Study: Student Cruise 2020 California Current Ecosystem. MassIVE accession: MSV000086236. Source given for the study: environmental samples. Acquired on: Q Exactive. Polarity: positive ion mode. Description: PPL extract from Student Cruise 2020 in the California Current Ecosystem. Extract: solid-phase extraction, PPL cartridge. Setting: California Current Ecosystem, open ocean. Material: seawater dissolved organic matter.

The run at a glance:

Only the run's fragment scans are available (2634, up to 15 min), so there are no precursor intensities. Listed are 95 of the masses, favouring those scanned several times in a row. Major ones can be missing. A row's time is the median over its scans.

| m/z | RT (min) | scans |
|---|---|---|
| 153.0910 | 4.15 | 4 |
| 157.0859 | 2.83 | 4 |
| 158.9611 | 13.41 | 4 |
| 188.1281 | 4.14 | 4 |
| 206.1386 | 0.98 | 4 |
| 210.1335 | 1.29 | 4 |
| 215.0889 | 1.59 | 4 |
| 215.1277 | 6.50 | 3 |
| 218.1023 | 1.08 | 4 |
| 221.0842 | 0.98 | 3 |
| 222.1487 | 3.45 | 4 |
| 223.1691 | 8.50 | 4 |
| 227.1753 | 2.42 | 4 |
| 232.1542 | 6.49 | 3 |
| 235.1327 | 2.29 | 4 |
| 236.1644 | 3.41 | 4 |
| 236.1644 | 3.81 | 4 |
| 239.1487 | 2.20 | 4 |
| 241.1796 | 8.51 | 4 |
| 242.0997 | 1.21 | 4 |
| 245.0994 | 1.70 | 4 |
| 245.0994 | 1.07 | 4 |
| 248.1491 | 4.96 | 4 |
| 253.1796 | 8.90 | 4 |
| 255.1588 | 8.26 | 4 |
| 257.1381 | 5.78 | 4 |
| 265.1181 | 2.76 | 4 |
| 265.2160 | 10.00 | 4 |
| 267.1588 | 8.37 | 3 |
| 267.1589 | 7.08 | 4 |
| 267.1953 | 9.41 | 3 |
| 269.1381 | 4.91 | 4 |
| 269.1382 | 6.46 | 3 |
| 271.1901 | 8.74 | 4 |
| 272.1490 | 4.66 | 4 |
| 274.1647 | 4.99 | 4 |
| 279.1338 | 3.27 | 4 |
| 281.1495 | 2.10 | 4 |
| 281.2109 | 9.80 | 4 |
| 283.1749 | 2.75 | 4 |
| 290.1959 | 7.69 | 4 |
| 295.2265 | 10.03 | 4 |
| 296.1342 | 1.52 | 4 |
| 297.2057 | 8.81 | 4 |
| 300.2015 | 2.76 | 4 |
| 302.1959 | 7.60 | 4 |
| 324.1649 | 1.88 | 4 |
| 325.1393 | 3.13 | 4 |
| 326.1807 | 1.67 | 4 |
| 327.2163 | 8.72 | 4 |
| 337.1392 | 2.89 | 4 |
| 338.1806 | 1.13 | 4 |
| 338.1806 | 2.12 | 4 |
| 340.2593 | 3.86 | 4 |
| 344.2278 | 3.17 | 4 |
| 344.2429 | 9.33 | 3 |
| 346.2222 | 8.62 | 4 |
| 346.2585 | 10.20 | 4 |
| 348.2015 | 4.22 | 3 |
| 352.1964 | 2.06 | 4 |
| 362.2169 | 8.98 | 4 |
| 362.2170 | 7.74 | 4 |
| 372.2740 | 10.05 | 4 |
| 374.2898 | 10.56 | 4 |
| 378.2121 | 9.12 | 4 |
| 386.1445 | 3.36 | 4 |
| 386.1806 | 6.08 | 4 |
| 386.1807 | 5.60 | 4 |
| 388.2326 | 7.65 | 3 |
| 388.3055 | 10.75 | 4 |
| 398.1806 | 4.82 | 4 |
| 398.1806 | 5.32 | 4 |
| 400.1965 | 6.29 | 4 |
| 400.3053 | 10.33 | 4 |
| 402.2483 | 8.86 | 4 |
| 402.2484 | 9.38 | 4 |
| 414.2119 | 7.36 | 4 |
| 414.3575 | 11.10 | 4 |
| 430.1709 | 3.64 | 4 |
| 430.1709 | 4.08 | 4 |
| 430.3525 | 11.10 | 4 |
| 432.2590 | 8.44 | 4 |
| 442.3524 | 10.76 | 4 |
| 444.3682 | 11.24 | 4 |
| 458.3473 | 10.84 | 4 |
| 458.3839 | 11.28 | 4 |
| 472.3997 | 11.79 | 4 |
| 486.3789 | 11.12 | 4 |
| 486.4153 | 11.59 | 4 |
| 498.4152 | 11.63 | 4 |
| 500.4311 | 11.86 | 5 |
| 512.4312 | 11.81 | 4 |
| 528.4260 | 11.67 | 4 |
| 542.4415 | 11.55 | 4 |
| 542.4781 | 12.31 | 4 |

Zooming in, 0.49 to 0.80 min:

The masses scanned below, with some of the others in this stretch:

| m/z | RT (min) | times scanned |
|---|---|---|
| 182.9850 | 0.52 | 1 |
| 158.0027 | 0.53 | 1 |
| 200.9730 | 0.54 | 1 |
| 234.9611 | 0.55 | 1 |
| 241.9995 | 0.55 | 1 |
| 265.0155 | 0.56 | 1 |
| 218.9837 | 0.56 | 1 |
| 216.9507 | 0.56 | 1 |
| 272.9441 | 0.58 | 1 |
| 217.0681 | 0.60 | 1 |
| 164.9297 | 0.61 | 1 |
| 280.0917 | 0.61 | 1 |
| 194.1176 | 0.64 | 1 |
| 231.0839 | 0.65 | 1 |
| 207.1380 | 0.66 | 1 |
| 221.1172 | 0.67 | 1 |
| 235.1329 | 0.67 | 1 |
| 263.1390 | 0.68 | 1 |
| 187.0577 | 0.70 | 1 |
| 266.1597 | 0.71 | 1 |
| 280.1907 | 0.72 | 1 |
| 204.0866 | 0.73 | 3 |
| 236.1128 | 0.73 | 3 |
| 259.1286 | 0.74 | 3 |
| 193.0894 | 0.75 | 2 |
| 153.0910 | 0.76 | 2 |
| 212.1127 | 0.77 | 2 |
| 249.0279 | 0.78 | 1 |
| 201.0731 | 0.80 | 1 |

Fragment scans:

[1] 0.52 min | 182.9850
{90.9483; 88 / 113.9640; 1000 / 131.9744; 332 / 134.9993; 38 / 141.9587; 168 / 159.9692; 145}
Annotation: Reads as inorganic or metal-containing ion.

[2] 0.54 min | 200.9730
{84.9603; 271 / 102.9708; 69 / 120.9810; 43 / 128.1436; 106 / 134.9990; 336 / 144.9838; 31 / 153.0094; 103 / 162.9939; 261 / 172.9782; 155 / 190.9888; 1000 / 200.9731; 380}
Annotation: Likely calcium adduct ion: CaC8H3NO3+.

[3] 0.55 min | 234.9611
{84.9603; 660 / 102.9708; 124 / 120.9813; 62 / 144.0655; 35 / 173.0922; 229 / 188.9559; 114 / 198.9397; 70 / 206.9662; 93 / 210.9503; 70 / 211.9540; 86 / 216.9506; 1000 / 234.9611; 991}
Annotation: Reads as inorganic or metal-containing ion.

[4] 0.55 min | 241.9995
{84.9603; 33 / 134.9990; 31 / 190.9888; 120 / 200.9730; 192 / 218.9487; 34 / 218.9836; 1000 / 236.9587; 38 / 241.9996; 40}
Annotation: Reads as inorganic or metal-containing ion.

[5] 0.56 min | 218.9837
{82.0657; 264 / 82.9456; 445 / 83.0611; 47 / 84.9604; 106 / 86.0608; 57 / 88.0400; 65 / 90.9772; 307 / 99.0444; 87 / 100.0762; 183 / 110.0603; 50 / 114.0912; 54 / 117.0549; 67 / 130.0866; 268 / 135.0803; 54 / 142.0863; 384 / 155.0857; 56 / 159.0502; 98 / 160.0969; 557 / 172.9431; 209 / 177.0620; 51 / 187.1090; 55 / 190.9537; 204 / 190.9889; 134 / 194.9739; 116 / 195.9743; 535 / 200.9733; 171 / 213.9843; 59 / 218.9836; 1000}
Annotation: Reads as inorganic or metal-containing ion. This scan alone may not settle the call.

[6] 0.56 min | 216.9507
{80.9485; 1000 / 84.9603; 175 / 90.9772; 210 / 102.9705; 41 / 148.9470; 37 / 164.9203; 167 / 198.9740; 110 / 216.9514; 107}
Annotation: Reads as inorganic or metal-containing ion.

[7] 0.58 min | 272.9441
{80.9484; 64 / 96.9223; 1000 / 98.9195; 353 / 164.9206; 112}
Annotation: Reads as inorganic or metal-containing ion.

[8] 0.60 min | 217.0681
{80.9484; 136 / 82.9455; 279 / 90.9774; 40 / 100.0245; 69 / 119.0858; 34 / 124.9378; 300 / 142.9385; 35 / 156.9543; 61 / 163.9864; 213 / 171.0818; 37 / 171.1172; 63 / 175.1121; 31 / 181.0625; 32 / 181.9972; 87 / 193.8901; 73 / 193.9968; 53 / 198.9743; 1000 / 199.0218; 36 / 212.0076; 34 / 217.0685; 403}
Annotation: Reads as inorganic or metal-containing ion. This scan alone may not settle the call.

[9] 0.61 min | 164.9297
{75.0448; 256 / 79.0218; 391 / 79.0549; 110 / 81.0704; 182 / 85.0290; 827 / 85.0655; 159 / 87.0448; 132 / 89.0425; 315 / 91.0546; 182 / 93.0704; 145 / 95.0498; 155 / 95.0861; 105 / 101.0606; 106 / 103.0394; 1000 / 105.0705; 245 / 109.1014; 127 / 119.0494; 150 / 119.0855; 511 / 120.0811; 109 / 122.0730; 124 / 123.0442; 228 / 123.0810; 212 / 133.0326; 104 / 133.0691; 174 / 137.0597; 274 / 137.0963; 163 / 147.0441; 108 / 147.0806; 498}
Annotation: Unassigned.

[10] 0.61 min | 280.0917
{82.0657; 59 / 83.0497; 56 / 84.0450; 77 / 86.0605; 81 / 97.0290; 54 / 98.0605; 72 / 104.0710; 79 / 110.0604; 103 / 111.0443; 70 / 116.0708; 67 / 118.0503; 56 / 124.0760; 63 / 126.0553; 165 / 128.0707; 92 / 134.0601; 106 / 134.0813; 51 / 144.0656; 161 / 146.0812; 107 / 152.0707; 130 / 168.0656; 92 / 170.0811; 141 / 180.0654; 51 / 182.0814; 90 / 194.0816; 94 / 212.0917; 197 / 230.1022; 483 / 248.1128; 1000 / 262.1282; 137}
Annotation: Composition C8H20NNaO6P+; not identified further. This scan alone may not settle the call.

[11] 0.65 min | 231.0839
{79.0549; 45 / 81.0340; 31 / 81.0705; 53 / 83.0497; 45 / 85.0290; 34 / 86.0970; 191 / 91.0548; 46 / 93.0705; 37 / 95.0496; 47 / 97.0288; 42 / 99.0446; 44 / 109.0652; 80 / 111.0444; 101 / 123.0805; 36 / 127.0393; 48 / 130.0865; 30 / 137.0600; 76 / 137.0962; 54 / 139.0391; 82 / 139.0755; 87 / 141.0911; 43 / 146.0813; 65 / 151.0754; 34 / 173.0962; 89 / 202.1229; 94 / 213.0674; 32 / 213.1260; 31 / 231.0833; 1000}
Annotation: Low-mass fragments fit 95.0496 C6H7O+, 91.0548 C7H7+, 81.0340 C5H5O+. Commonly read as 91.0548 (benzyl or tropylium), though other structures fit.

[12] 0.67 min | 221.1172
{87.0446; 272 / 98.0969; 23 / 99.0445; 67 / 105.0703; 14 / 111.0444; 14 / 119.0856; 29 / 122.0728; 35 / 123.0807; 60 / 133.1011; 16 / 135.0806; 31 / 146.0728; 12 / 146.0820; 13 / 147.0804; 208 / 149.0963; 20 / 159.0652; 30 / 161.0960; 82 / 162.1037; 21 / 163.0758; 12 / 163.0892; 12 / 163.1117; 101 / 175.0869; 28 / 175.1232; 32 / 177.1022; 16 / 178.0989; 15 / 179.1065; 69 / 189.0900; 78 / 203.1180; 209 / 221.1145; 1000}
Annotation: Losses from the precursor: C2H2O to 179.1065, C2H4O2 to 161.0960. Low-mass fragments fit 163.1117 C11H15O+, 161.0960 C11H13O+, 149.0963 C10H13O+, 135.0806 C9H11O+, 119.0856 C9H11+, 111.0444 C6H7O2+, 105.0703 C8H9+, 99.0445 C5H7O2+, 98.0969 C6H12N+, 87.0446 C4H7O2+.

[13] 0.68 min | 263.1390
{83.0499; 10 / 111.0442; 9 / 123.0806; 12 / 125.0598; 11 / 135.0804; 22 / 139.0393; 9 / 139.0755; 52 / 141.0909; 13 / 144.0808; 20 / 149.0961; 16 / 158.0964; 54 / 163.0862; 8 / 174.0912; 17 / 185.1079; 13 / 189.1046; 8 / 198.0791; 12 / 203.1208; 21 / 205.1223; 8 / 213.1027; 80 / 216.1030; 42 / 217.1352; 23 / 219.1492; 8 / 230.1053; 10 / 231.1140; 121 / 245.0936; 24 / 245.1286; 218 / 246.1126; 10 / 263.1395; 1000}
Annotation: Likely formula C14H18N2O3 ([M+H]+, ion C14H19N2O3+).
Annotated peaks: 263.1395 C14H19N2O3+ precursor; 246.1126 C14H16NO3+ loss of NH3; 245.1286 C14H17N2O2+ loss of H2O; 231.1140 C13H15N2O2+ loss of CH4O; 216.1030 C13H14NO2+ loss of CH5NO; 213.1027 C13H13N2O+; 185.1079 C12H13N2+ loss of C2H6O3; 174.0912 C11H12NO+ loss of C3H7NO2; 158.0964 C11H12N+; 149.0961 C10H13O+; 144.0808 C10H10N+; 141.0909 C8H13O2+; 139.0755 C8H11O2+; 135.0804 C9H11O+; 125.0598 C7H9O2+; 83.0499 C5H7O+

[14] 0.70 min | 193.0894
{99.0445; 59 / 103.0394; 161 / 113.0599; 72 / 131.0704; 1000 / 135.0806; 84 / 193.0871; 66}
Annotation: Likely formula C8H17O3S ([M]+, ion C8H17O3S+).
Ranked candidates for C8H17O3S [M]+: COC(=O)CC(O)CC[S+](C)C (in silico), p=14%; other, p=86%
Annotated peaks: 131.0704 C6H11O3+ loss of C2H6S; 113.0599 C6H9O2+; 103.0394 C4H7O3+ loss of C4H10S; 99.0445 C5H7O2+

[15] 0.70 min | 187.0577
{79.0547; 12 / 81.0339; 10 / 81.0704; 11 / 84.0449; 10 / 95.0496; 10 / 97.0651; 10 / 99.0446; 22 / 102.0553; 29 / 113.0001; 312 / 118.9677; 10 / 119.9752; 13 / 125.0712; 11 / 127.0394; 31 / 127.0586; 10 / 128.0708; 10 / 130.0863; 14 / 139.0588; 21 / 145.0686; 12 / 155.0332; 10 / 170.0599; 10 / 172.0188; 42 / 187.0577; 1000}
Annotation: Tentative composition C6H12NaO5+.

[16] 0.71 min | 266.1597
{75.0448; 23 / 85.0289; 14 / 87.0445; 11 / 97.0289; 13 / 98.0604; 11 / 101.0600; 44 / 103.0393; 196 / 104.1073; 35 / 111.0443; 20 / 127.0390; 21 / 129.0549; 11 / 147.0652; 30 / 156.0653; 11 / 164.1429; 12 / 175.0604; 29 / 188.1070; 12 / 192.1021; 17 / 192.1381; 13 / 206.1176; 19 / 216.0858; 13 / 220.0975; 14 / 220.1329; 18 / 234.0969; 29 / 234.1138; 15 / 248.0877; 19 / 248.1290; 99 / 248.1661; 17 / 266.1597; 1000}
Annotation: Tentative composition C11H24NO6+. This scan alone may not settle the call.
Annotated peaks: 266.1597 C11H24NO6+ precursor; 147.0652 C6H11O4+; 129.0549 C6H9O3+; 127.0390 C6H7O3+; 111.0443 C6H7O2+; 104.1073 C5H14NO+; 103.0393 C4H7O3+; 101.0600 C5H9O2+; 98.0604 C5H8NO+; 97.0289 C5H5O2+; 87.0445 C4H7O2+; 85.0289 C4H5O2+; 75.0448 C3H7O2+

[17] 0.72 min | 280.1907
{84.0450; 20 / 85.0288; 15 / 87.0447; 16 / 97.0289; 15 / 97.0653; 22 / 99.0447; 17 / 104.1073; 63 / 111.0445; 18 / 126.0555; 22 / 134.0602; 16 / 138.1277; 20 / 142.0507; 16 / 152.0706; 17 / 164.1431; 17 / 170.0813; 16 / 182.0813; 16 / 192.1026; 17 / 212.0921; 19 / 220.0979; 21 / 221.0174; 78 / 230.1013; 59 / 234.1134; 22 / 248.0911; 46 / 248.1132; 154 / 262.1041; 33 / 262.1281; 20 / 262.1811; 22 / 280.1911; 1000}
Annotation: Tentative composition C16H26NO3+. The call may need more than this one scan.

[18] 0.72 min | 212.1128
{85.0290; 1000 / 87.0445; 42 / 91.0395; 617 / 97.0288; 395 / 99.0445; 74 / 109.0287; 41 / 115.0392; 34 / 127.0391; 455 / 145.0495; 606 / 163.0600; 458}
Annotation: [M+NH4]+ of C7H14O6; a weak lead is Methyl beta-galactoside, COC1OC(CO)C(O)C(O)C1O or something close to it. Likely class: Organooxygen compounds.
Annotated peaks: 163.0600 C6H11O5+; 145.0495 C6H9O4+; 127.0391 C6H7O3+; 109.0287 C6H5O2+; 99.0445 C5H7O2+; 97.0288 C5H5O2+; 91.0395 C3H7O3+; 87.0445 C4H7O2+; 85.0290 C4H5O2+

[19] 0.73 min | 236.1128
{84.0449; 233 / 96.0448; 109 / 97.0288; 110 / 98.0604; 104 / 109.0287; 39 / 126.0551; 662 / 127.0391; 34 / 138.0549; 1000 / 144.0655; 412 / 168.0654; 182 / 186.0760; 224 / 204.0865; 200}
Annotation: Likely Methyl 2-acetamido-2-deoxy-glucopyranoside, COC1OC(CO)C(O)C(O)C1NC(C)=O or a close isomer (C9H17NO6, [M+H]+). Likely class: Organooxygen compounds.
Annotated peaks: 204.0865 C8H14NO5+ loss of CH4O; 186.0760 C8H12NO4+; 168.0654 C8H10NO3+; 144.0655 C6H10NO3+ loss of C3H8O3; 138.0549 C7H8NO2+; 126.0551 C6H8NO2+; 98.0604 C5H8NO+; 97.0288 C5H5O2+; 96.0448 C5H6NO+; 84.0449 C4H6NO+

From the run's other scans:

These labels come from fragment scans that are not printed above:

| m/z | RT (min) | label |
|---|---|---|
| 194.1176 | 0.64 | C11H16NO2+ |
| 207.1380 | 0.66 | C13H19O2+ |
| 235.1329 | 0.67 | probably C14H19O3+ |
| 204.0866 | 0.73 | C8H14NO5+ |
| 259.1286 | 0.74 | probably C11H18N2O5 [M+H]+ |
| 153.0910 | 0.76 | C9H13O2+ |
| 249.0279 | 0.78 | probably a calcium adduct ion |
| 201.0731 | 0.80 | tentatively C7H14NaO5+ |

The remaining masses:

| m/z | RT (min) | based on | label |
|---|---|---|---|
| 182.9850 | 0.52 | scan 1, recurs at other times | probably an inorganic or metal-containing ion (perhaps background, or a peak's tail) |
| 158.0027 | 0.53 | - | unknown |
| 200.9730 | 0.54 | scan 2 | probably a calcium adduct ion |
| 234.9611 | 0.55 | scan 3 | probably an inorganic or metal-containing ion |
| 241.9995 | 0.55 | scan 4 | probably an inorganic or metal-containing ion |
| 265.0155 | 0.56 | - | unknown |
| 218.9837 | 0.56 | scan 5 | probably an inorganic or metal-containing ion |
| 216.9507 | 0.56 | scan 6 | probably an inorganic or metal-containing ion |
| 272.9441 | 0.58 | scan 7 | probably an inorganic or metal-containing ion |
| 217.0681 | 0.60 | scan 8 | probably an inorganic or metal-containing ion |
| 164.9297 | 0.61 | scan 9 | unknown |
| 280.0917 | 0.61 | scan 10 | probably C8H20NNaO6P+ |
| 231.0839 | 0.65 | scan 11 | unknown |
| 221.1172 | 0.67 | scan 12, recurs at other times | unknown (perhaps background, or a peak's tail) |
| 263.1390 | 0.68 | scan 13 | probably C14H18N2O3 [M+H]+ |
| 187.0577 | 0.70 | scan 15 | tentatively C6H12NaO5+ |
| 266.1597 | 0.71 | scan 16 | tentatively C11H24NO6+ |
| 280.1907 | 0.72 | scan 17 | tentatively C16H26NO3+ |
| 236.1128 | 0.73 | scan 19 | likely Methyl 2-acetamido-2-deoxy-glucopyranoside or an isomer, C9H17NO6 [M+H]+ |
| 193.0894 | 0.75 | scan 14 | probably C8H17O3S [M]+ |
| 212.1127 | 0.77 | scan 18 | tentatively Methyl beta-galactoside or an isomer, C7H14O6 [M+NH4]+ |